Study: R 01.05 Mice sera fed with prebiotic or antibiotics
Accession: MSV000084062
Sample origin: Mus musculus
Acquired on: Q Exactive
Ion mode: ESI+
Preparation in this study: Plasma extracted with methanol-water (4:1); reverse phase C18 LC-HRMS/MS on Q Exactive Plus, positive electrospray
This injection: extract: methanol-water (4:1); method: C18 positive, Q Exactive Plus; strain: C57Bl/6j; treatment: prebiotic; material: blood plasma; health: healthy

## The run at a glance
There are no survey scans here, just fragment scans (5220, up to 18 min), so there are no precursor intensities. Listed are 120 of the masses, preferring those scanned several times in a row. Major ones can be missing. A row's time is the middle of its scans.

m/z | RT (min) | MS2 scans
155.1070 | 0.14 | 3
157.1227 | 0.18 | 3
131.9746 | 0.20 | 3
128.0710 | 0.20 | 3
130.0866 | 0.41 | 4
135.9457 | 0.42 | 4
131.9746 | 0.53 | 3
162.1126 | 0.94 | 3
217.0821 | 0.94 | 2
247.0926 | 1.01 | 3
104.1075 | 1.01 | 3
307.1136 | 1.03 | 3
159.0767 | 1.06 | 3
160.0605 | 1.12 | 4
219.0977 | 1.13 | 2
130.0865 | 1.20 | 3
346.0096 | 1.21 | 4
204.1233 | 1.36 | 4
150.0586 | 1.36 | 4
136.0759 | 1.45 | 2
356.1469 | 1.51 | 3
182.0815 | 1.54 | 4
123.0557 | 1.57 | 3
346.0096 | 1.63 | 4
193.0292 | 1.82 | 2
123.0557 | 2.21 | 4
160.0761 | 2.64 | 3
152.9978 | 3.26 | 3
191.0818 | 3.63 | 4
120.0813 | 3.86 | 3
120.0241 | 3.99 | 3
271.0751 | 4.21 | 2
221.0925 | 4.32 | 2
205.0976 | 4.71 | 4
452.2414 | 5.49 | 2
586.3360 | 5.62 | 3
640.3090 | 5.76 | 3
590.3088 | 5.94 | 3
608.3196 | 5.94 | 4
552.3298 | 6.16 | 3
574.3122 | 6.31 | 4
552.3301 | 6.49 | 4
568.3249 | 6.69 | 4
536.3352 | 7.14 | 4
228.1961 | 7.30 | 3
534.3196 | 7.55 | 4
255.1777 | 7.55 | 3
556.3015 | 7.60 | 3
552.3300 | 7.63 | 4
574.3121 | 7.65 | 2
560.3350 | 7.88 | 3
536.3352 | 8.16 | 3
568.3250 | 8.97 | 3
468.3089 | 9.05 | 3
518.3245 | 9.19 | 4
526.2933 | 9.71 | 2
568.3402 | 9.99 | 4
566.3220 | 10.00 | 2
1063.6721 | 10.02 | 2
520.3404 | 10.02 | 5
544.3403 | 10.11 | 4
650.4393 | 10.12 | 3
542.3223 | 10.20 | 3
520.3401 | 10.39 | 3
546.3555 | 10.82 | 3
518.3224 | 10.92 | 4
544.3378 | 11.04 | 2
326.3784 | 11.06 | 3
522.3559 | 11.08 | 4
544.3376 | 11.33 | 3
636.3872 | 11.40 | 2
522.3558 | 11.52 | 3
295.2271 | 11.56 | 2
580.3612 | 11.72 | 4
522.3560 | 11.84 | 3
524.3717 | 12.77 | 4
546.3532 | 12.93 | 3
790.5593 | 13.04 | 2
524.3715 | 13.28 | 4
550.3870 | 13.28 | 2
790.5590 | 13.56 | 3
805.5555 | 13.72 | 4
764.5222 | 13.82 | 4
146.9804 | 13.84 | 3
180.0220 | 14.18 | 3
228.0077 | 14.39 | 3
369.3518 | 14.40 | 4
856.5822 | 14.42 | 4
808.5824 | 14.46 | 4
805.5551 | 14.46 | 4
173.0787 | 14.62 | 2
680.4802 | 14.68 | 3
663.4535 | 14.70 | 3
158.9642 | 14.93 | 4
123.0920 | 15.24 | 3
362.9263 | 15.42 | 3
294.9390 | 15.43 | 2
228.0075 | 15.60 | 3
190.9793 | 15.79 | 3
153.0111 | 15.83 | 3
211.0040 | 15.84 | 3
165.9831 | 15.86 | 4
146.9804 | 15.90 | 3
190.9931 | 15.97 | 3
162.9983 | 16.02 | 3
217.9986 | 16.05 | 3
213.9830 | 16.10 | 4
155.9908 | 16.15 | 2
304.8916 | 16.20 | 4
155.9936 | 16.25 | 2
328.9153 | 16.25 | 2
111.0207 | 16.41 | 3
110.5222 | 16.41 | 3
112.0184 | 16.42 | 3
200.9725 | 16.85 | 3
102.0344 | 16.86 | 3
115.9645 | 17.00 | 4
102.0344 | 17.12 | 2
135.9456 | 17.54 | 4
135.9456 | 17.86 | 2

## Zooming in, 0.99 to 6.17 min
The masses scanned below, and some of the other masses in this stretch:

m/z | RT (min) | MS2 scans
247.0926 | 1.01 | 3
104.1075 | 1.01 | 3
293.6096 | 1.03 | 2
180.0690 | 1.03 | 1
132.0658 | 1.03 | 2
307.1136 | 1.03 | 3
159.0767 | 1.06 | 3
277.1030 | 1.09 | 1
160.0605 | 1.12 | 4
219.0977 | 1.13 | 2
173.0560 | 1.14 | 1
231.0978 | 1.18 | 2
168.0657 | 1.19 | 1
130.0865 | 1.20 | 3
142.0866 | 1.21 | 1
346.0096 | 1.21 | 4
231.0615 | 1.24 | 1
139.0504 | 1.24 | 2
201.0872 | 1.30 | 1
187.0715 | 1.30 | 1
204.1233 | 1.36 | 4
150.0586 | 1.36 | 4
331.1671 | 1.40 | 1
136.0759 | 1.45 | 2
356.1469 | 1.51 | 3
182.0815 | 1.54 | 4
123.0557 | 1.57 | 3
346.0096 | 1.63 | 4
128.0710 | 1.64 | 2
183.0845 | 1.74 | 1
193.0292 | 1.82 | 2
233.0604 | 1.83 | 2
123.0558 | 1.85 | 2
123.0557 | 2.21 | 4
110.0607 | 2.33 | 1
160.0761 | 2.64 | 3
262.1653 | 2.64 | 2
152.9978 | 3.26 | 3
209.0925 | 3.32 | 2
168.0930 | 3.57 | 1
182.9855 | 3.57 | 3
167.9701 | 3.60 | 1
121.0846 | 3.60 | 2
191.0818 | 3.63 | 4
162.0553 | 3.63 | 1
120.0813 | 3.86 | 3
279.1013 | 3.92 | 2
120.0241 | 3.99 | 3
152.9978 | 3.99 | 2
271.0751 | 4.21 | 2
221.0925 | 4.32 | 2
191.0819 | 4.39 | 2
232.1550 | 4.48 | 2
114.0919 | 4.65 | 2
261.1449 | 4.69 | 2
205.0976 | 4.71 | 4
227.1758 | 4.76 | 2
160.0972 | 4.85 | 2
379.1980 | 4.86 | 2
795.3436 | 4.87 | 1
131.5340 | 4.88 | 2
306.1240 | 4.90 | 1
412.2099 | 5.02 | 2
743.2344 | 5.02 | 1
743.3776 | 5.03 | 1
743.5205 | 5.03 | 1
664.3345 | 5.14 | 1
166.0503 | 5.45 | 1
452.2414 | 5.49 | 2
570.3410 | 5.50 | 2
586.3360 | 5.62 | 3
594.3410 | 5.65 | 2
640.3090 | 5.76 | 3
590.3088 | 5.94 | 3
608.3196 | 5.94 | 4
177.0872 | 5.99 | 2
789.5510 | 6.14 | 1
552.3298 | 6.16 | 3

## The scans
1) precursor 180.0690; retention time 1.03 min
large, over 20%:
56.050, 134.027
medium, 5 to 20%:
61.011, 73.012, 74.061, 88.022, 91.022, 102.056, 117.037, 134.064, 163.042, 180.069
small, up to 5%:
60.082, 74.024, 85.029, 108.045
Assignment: [M+H]+ of C6H13NO3S; best candidate, uncertain: 2-amino-4-(2-hydroxyethylsulfanyl)butanoic acid, NC(CCSCCO)C(=O)O. Class: Carboxylic acids and derivatives.
Fragment ions:
- 56.050 C3H6N+ (C3H8O3S lost)
- 61.011 C2H5S+ (C4H9NO3 lost)
- 73.012 C3H5S+ (C3H9NO3 lost)
- 74.061 C3H8NO+ (C3H6O2S lost)
- 88.022 C3H6NS+ (C3H8O3 lost)
- 91.022 C3H7OS+ (C3H7NO2 lost)
- 102.056 C4H8NO2+ (C2H6OS lost)
- 117.037 C5H9OS+ (CH5NO2 lost)
- 134.027 C4H8NO2S+ (C2H6O lost)
- 134.064 C5H12NOS+ (CH2O2 lost)
- 163.042 C6H11O3S+ (NH3 lost)
- 180.069 C6H14NO3S+ precursor
Structure candidates for C6H13NO3S [M+H]+, most likely first:
- 2-amino-4-(2-hydroxyethylsulfanyl)butanoic acid, NC(CCSCCO)C(=O)O, p=57%
- 4-amino-2-(2-hydroxyethylsulfanyl)butanoic acid, NCCC(SCCO)C(=O)O, p=5%
- not listed, p=38%

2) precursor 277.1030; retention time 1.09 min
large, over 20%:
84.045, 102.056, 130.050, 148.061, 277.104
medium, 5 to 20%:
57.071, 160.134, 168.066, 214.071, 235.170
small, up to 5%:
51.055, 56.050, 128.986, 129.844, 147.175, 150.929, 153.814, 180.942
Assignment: Likely .gamma.-Glutamyl-L-glutamic Acid, NC(CCC(=O)NC(CCC(=O)O)C(=O)O)C(=O)O (C10H16N2O7, [M+H]+). Class: Carboxylic acids and derivatives.
Fragment ions:
- 57.071 C4H9+
- 84.045 C4H6NO+ (C6H11NO6 lost)
- 102.056 C4H8NO2+ (*CCC(N)C(=O)O)
- 130.050 C5H8NO3+ (*C(=O)CCC(N)C(=O)O)
- 148.061 C5H10NO4+ (*NC(CCC(=O)O)C(=O)O)
- 168.066 C8H10NO3+ (C2H7NO4 lost)
- 214.071 C9H12NO5+ (CH5NO2 lost)
- 277.104 C10H17N2O7+ precursor
Structure candidates for C10H16N2O7 [M+H]+, most likely first:
- .gamma.-Glutamyl-L-glutamic Acid, NC(CCC(=O)NC(CCC(=O)O)C(=O)O)C(=O)O, p=81%
- Glu-glu, NC(CCC(=O)O)C(=O)NC(CCC(=O)O)C(=O)O, p=5%
- not listed, p=14%

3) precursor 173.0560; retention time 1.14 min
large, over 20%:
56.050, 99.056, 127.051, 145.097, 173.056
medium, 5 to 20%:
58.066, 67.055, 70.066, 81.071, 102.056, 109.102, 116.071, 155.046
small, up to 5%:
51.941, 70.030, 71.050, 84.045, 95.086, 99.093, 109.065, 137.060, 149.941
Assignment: Ion formula C6H9N2O4+; adduct and structure open.
Fragment ions:
- 56.050 C3H6N+ (C3H3NO4 lost)
- 58.066 C3H8N+ (C3HNO4 lost)
- 67.055 C5H7+ (CH2N2O4 lost)
- 70.066 C4H8N+ (C2HNO4 lost)
- 99.056 C4H7N2O+ (C2H2O3 lost)
- 102.056 C4H8NO2+ (C2HNO2 lost)
- 127.051 C5H7N2O2+ (CH2O2 lost)
- 155.046 C6H7N2O3+ (H2O lost)
- 173.056 C6H9N2O4+ precursor
Structure candidates for C6H8N2O4 [M+H]+, most likely first:
- 2-(4-methyl-2,5-dioxoimidazolidin-1-yl)acetic acid, CC1NC(=O)N(CC(=O)O)C1=O, p=27%
- 2-(2,3-dioxopiperazin-1-yl)acetic acid, O=C(O)CN1CCNC(=O)C1=O, p=3%
- not listed, p=70%

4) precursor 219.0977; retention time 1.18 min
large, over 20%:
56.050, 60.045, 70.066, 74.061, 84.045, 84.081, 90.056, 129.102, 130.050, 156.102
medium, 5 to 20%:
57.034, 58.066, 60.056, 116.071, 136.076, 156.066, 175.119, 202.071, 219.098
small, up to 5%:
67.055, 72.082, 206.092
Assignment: C8H15N2O5+; most likely C8H14N2O5 as [M+H]+. No structure assigned. Class: Carboxylic acids and derivatives.
Fragment ions:
- 56.050 C3H6N+ (C5H9NO5 lost)
- 57.034 C3H5O+ (C5H10N2O4 lost)
- 58.066 C3H8N+ (C5H7NO5 lost)
- 60.045 C2H6NO+ (C6H9NO4 lost)
- 70.066 C4H8N+ (C4H7NO5 lost)
- 72.082 C4H10N+ (C4H5NO5 lost)
- 74.061 C3H8NO+ (C5H7NO4 lost)
- 84.045 C4H6NO+ (C4H9NO4 lost)
- 84.081 C5H10N+ (C3H5NO5 lost)
- 90.056 C3H8NO2+ (C5H7NO3 lost)
- 116.071 C5H10NO2+ (C3H5NO3 lost)
- 129.102 C6H13N2O+ (C2H2O4 lost)
- 130.050 C5H8NO3+ (C3H7NO2 lost)
- 156.066 C7H10NO3+ (CH5NO2 lost)
- 202.071 C8H12NO5+ (NH3 lost)
- 219.098 C8H15N2O5+ precursor
Structure candidates for C8H14N2O5 [M+H]+, most likely first:
- CC(NC(=O)CCC(N)C(=O)O)C(=O)O, p=11%
- not listed, p=89%

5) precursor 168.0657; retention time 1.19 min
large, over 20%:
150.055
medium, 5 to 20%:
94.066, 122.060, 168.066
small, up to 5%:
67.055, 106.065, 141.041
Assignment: C8H10NO3+; most likely C8H9NO3 as [M+H]+. No structure assigned. Class: Pyridines and derivatives.
Fragment ions:
- 94.066 C6H8N+ (C2H2O3 lost)
- 122.060 C7H8NO+ (CH2O2 lost)
- 150.055 C8H8NO2+ (H2O lost)
- 168.066 C8H10NO3+ precursor
Structure candidates for C8H9NO3 [M+H]+, most likely first:
- Pyridoxal, Cc1ncc(CO)c(C=O)c1O, p=42%
- not listed, p=58%

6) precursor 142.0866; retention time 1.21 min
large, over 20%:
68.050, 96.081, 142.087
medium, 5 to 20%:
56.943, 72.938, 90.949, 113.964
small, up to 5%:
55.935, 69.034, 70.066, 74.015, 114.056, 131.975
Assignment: Ion formula C7H12NO2+; adduct and structure open. Class: Carboxylic acids and derivatives.
Fragment ions:
- 68.050 C4H6N+ (C3H6O2 lost)
- 69.034 C4H5O+ (C3H7NO lost)
- 96.081 C6H10N+ (CH2O2 lost)
- 114.056 C5H8NO2+ (C2H4 lost)
- 142.087 C7H12NO2+ precursor

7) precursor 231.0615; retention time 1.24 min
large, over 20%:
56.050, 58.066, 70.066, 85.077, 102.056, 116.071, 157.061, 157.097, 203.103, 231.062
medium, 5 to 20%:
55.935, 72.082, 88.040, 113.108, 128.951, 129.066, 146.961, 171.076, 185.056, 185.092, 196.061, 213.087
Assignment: Level 4: C8H10N2O6 | [M+H]+.
Fragment ions:
- 56.050 C3H6N+ (C5H5NO6 lost)
- 58.066 C3H8N+ (C5H3NO6 lost)
- 70.066 C4H8N+ (C4H3NO6 lost)
- 85.077 C4H9N2+ (C4H2O6 lost)
- 88.040 C3H6NO2+ (C5H5NO4 lost)
- 102.056 C4H8NO2+ (C4H3NO4 lost)
- 116.071 C5H10NO2+ (C3HNO4 lost)
- 129.066 C5H9N2O2+ (C3H2O4 lost)
- 157.061 C6H9N2O3+ (C2H2O3 lost)
- 185.056 C7H9N2O4+ (CH2O2 lost)
- 231.062 C8H11N2O6+ precursor

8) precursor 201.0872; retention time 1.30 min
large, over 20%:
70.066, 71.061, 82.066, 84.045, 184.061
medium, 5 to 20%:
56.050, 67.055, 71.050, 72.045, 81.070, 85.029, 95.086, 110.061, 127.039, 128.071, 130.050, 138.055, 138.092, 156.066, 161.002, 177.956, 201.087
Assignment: Ion formula C8H13N2O4+; adduct and structure open. Class: Carboxylic acids and derivatives.
Fragment ions:
- 56.050 C3H6N+ (C5H7NO4 lost)
- 67.055 C5H7+ (C3H6N2O4 lost)
- 70.066 C4H8N+ (C4H5NO4 lost)
- 71.050 C4H7O+ (C4H6N2O3 lost)
- 71.061 C3H7N2+ (C5H6O4 lost)
- 72.045 C3H6NO+ (C5H7NO3 lost)
- 81.070 C6H9+ (C2H4N2O4 lost)
- 82.066 C5H8N+ (C3H5NO4 lost)
- 84.045 C4H6NO+ (C4H7NO3 lost)
- 85.029 C4H5O2+ (C4H8N2O2 lost)
- 95.086 C7H11+ (CH2N2O4 lost)
- 110.061 C6H8NO+ (C2H5NO3 lost)
- 127.039 C6H7O3+ (C2H6N2O lost)
- 128.071 C6H10NO2+ (C2H3NO2 lost)
- 130.050 C5H8NO3+ (C3H5NO lost)
- 138.055 C7H8NO2+ (CH5NO2 lost)
- 156.066 C7H10NO3+ (CH3NO lost)
- 184.061 C8H10NO4+ (NH3 lost)
- 201.087 C8H13N2O4+ precursor

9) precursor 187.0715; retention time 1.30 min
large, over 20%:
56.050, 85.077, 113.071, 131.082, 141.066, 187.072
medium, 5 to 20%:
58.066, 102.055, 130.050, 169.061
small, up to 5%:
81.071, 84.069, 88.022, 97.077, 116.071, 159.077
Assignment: C7H11N2O4+; most likely C7H10N2O4 as [M+H]+. No structure assigned. Class: Carboxylic acids and derivatives.
Fragment ions:
- 56.050 C3H6N+ (C4H5NO4 lost)
- 58.066 C3H8N+ (C4H3NO4 lost)
- 85.077 C4H9N2+ (C3H2O4 lost)
- 102.055 C4H8NO2+ (C3H3NO2 lost)
- 113.071 C5H9N2O+ (C2H2O3 lost)
- 130.050 C5H8NO3+ (C2H3NO lost)
- 131.082 C5H11N2O2+ (C2O2 lost)
- 141.066 C6H9N2O2+ (CH2O2 lost)
- 159.077 C6H11N2O3+ (CO lost)
- 169.061 C7H9N2O3+ (H2O lost)
- 187.072 C7H11N2O4+ precursor
Structure candidates for C7H10N2O4 [M+H]+, most likely first:
- 2-(4-methyl-2,3-dioxopiperazin-1-yl)acetic acid, CN1CCN(CC(=O)O)C(=O)C1=O, p=21%
- 2-(4-methyl-2,5-dioxopiperazin-1-yl)acetic acid, CN1CC(=O)N(CC(=O)O)CC1=O, p=4%
- not listed, p=75%

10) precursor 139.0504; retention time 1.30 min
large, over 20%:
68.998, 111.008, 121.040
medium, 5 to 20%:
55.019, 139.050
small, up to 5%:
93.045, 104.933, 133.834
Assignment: C6H7N2O2+; most likely C6H6N2O2 as [M+H]+. No structure assigned.
Fragment ions:
- 55.019 C3H3O+ (C3H4N2O lost)
- 68.998 C3HO2+ (C3H6N2 lost)
- 93.045 C5H5N2+ (CH2O2 lost)
- 121.040 C6H5N2O+ (H2O lost)
- 139.050 C6H7N2O2+ precursor
Structure candidates for C6H6N2O2 [M+H]+, most likely first:
- 2-aminonicotinic acid, Nc1ncccc1C(=O)O, p=17%
- Urocanic acid, O=C(O)C=Cc1cnc[nH]1, p=11%
- 2-methanimidoyl-1H-pyrrole-3-carboxylic acid, N=Cc1[nH]ccc1C(=O)O, p=4%
- 1H-diazepine-4-carboxylic acid, O=C(O)C1=CC=CNN=C1, p=4%
- 1H-1,4-diazepine-6-carboxylic acid, O=C(O)C1=CNC=CN=C1, p=4%
- not listed, p=60%

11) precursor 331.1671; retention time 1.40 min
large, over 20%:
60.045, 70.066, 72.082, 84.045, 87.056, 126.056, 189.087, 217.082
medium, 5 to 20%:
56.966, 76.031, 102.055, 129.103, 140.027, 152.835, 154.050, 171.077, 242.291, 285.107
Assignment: Low-mass fragments fit 171.077 C7H11N2O3+, 126.056 C6H8NO2+, 102.055 C4H8NO2+, 87.056 C3H7N2O+, 84.045 C4H6NO+, 72.082 C4H10N+, 70.066 C4H8N+, 60.045 C2H6NO+. Possible markers: 84.045 (glutamate or glutamine fragment), 70.066 (proline immonium).

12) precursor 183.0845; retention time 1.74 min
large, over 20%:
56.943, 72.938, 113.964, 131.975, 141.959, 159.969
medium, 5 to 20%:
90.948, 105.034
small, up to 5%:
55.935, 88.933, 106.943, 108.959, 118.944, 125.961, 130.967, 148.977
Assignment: Tentative composition C9H12NO3+. What was isolated is the M+1 isotope of that ion.

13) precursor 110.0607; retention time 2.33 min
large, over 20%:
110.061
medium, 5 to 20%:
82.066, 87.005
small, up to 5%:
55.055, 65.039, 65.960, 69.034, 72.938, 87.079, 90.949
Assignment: C6H8NO+; most likely C6H7NO as [M+H]+. No structure assigned.
Fragment ions:
- 55.055 C4H7+ (C2HNO lost)
- 65.039 C5H5+ (CH3NO lost)
- 69.034 C4H5O+ (C2H3N lost)
- 82.066 C5H8N+ (CO lost)
- 110.061 C6H8NO+ precursor

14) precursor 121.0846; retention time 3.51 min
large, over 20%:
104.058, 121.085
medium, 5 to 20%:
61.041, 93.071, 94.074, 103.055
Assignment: Tentative composition C8H10N+. What was isolated is the M+1 isotope of that ion.

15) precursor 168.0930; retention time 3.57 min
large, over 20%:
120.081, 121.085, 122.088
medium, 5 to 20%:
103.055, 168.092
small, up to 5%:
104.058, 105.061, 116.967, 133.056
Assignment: Neutral losses: CH2O2 to 122.088. Low-mass fragments fit 103.055 C8H7+.

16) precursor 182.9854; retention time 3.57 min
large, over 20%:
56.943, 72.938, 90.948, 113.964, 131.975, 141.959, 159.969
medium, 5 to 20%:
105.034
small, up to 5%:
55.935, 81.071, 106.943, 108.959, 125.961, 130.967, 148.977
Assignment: Reads as inorganic or metal-containing ion.

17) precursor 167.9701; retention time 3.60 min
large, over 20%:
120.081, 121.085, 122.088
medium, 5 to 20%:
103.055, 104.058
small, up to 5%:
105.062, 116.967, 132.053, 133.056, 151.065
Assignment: No annotation.

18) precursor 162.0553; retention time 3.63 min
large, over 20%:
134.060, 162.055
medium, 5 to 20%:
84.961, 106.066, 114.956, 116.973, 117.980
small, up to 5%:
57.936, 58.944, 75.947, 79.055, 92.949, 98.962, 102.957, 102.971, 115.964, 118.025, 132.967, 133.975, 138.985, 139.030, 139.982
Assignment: Ion formula C9H8NO2+; adduct and structure open.

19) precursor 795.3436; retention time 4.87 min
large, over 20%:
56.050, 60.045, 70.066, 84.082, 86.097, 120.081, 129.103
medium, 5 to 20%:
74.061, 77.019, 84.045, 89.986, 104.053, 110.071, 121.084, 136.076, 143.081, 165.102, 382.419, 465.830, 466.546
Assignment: Low-mass fragments fit 120.081 C8H10N+, 110.071 C5H8N3+, 86.097 C5H12N+, 84.082 C5H10N+, 84.045 C4H6NO+, 74.061 C3H8NO+, 70.066 C4H8N+. Possible markers: 120.081 (phenylalanine immonium), 86.097 (leucine or isoleucine immonium), 84.082 (lysine or pipecolate immonium).

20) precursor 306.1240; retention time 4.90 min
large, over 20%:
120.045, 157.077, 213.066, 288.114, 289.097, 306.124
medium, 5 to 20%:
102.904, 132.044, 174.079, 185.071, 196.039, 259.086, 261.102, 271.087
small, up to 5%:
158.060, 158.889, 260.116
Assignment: C18H16N3O2+; most likely C18H15N3O2 as [M+H]+. No structure assigned.
Fragment ions:
- 120.045 C7H6NO+ (C11H10N2O lost)
- 132.044 C8H6NO+ (C10H10N2O lost)
- 157.077 C10H9N2+ (C8H7NO2 lost)
- 174.079 C10H10N2O+•
- 185.071 C11H9N2O+ (C7H7NO lost)
- 213.066 C12H9N2O2+ (C6H7N lost)
- 271.087 C18H11N2O+ (H2O + NH3 lost)
- 288.114 C18H14N3O+ (H2O lost)
- 306.124 C18H16N3O2+ precursor

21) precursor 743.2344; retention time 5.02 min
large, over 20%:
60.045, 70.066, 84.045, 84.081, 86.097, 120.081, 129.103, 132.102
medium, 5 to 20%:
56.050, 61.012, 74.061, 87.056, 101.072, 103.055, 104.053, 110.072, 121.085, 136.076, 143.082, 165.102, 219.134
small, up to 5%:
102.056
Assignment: Low-mass fragments fit 143.082 C6H11N2O2+, 120.081 C8H10N+, 110.072 C5H8N3+, 103.055 C8H7+, 101.072 C4H9N2O+, 87.056 C3H7N2O+, 86.097 C5H12N+, 84.081 C5H10N+, 84.045 C4H6NO+, 74.061 C3H8NO+, 70.066 C4H8N+, 60.045 C2H6NO+, 56.050 C3H6N+. Possible markers: 120.081 (phenylalanine immonium), 110.072 (histidine immonium), 86.097 (leucine or isoleucine immonium).

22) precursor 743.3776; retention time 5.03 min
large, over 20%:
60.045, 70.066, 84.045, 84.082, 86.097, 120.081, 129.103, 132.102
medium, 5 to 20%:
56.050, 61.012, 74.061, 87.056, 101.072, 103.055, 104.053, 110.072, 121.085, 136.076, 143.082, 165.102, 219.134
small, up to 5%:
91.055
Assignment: Low-mass fragments fit 143.082 C6H11N2O2+, 120.081 C8H10N+, 110.072 C5H8N3+, 103.055 C8H7+, 101.072 C4H9N2O+, 87.056 C3H7N2O+, 86.097 C5H12N+, 84.082 C5H10N+, 84.045 C4H6NO+, 74.061 C3H8NO+, 70.066 C4H8N+, 60.045 C2H6NO+, 56.050 C3H6N+. Possible markers: 120.081 (phenylalanine immonium), 110.072 (histidine immonium), 86.097 (leucine or isoleucine immonium). Ranked ion formulas (unconfirmed): C41H55N6O3S2+, score 0.21.

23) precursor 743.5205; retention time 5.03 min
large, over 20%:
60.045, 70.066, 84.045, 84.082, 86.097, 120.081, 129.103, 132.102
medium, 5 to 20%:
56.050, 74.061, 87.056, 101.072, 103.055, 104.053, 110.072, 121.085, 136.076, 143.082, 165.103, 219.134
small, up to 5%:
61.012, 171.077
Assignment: Low-mass fragments fit 143.082 C6H11N2O2+, 120.081 C8H10N+, 110.072 C5H8N3+, 103.055 C8H7+, 101.072 C4H9N2O+, 87.056 C3H7N2O+, 86.097 C5H12N+, 84.082 C5H10N+, 84.045 C4H6NO+, 74.061 C3H8NO+, 70.066 C4H8N+, 60.045 C2H6NO+, 56.050 C3H6N+. Possible markers: 120.081 (phenylalanine immonium), 86.097 (leucine or isoleucine immonium), 84.082 (lysine or pipecolate immonium). Ranked ion formulas (unconfirmed): C43H71N2O8+, score 0.30.

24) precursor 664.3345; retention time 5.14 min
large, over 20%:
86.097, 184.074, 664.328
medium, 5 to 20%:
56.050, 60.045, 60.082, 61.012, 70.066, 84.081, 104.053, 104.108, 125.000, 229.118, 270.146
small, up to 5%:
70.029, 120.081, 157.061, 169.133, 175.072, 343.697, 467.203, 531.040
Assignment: Low-mass fragments fit 104.108 C5H14NO+, 86.097 C5H12N+, 84.081 C5H10N+, 70.066 C4H8N+, 60.082 C3H10N+, 60.045 C2H6NO+, 56.050 C3H6N+.

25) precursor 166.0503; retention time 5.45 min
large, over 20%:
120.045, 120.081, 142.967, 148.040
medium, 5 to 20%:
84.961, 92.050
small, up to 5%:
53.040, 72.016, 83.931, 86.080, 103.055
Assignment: C8H8NO3+; most likely C8H7NO3 as [M+H]+. No structure assigned.
Fragment ions:
- 92.050 C6H6N+ (C2H2O3 lost)
- 120.045 C7H6NO+ (CH2O2 lost)
- 148.040 C8H6NO2+ (H2O lost)
Structure candidates for C8H7NO3 [M+H]+, most likely first:
- Formylanthranilic acid, O=CNc1ccccc1C(=O)O, p=48%
- Isatinic acid, Nc1ccccc1C(=O)C(=O)O, p=11%
- 2-Hydroxy-4H-benzo[1,4]oxazin-3-one, O=C1Nc2ccccc2OC1O, p=9%
- not listed, p=32%

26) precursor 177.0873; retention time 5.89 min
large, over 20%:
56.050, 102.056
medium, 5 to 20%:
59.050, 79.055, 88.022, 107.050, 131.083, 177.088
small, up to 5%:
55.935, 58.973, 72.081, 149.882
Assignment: [M+H]+ of C6H12N2O4; best candidate, uncertain: Ethylenediaminediacetic acid, O=C(O)CNCCNCC(=O)O. Class: Carboxylic acids and derivatives.
Fragment ions:
- 56.050 C3H6N+ (C3H7NO4 lost)
- 59.050 C3H7O+ (C3H6N2O3 lost)
- 72.081 C4H10N+ (C2H3NO4 lost)
- 102.056 C4H8NO2+ (C2H5NO2 lost)
- 131.083 C5H11N2O2+ (CH2O2 lost)
- 177.088 C6H13N2O4+ precursor
Structure candidates for C6H12N2O4 [M+H]+, most likely first:
- Ethylenediaminediacetic acid, O=C(O)CNCCNCC(=O)O, p=69%
- 2-[2-aminoethyl(carboxymethyl)amino]acetic acid, NCCN(CC(=O)O)CC(=O)O, p=11%
- not listed, p=20%

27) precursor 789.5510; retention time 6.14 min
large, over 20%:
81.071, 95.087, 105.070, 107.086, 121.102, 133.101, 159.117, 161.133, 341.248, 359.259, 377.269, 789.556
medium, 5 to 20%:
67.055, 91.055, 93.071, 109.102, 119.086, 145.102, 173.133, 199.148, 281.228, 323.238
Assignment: Tentative composition C46H77O10+. Class: Steroids and steroid derivatives.
Fragment ions:
- 67.055 C5H7+
- 81.071 C6H9+
- 91.055 C7H7+
- 93.071 C7H9+
- 95.087 C7H11+
- 105.070 C8H9+
- 107.086 C8H11+
- 109.102 C8H13+
- 119.086 C9H11+
- 121.102 C9H13+
- 133.101 C10H13+
- 145.102 C11H13+
- 159.117 C12H15+
- 161.133 C12H17+
- 173.133 C13H17+
- 199.148 C15H19+
- 281.228 C21H29+
- 323.238 C23H31O+
- 341.248 C23H33O2+
- 359.259 C23H35O3+
- 789.556 C46H77O10+ precursor

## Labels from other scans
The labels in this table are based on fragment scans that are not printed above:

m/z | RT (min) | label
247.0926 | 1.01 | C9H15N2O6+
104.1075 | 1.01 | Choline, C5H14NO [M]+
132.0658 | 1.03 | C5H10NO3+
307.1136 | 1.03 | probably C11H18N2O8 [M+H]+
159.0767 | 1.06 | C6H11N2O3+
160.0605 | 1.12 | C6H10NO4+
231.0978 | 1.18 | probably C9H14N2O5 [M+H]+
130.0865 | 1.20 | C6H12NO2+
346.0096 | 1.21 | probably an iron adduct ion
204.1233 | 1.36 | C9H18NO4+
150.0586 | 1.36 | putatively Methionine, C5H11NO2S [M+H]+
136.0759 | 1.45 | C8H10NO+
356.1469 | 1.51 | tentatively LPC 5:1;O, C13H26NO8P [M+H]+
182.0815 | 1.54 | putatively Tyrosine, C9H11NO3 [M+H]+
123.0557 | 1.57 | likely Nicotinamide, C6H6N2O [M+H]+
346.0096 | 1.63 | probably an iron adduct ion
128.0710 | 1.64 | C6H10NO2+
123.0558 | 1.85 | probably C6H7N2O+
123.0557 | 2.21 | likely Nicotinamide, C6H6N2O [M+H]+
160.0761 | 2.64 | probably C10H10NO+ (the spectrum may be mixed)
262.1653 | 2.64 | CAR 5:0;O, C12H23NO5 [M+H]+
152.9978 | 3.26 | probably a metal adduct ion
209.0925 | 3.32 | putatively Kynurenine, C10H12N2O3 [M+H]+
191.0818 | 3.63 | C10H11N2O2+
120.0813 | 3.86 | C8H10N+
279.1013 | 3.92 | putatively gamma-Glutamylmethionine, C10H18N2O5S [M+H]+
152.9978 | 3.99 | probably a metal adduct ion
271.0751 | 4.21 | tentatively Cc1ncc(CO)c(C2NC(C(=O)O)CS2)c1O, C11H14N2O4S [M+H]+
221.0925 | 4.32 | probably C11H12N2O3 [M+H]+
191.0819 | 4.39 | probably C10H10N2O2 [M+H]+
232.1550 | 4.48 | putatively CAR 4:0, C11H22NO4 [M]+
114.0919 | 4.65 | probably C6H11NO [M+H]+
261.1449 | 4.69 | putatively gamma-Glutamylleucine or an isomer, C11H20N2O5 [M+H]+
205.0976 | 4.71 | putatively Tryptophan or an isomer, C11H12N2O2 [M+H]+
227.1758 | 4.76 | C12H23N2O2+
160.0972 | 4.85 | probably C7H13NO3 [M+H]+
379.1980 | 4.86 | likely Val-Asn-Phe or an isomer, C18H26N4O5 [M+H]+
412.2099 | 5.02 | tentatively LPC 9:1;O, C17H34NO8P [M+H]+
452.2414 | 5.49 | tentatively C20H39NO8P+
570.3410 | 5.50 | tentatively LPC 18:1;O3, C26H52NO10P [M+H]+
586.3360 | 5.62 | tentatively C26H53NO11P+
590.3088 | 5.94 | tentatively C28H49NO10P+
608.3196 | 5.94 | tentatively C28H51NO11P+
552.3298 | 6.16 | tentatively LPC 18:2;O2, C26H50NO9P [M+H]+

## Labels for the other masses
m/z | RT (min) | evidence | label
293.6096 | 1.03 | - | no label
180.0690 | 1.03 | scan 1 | tentatively 2-amino-4-(2-hydroxyethylsulfanyl)butanoic acid, C6H13NO3S [M+H]+
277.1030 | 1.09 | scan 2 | likely .gamma.-Glutamyl-L-glutamic Acid, C10H16N2O7 [M+H]+
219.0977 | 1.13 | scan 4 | probably C8H14N2O5 [M+H]+
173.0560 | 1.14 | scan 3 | C6H9N2O4+
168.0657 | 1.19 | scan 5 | probably C8H9NO3 [M+H]+
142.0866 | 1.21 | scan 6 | C7H12NO2+
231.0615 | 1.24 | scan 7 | probably C8H10N2O6 [M+H]+
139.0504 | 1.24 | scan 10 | probably C6H6N2O2 [M+H]+
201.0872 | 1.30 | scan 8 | C8H13N2O4+
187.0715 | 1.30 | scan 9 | probably C7H10N2O4 [M+H]+
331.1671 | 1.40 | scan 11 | no label
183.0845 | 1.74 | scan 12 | perhaps an isotope peak of C9H12NO3+
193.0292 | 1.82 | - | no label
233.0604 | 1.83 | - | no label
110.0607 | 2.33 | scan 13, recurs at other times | probably C6H7NO [M+H]+ (perhaps background, or a peak's tail)
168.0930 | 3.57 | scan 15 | no label
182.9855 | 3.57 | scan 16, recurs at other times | probably an inorganic or metal-containing ion (perhaps background, or a peak's tail)
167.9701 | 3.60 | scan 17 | no label
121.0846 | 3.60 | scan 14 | perhaps an isotope peak of C8H10N+
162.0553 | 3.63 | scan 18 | probably C9H8NO2+
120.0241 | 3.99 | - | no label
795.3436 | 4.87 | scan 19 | no label
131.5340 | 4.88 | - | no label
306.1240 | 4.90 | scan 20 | probably C18H15N3O2 [M+H]+
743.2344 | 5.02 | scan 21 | no label
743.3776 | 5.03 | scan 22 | no label
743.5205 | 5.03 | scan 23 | no label
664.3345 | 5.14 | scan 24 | no label
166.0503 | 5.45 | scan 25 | probably C8H7NO3 [M+H]+
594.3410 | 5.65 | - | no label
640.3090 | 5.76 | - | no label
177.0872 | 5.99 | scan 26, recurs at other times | tentatively Ethylenediaminediacetic acid, C6H12N2O4 [M+H]+ (perhaps background, or a peak's tail)
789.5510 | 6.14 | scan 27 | tentatively C46H77O10+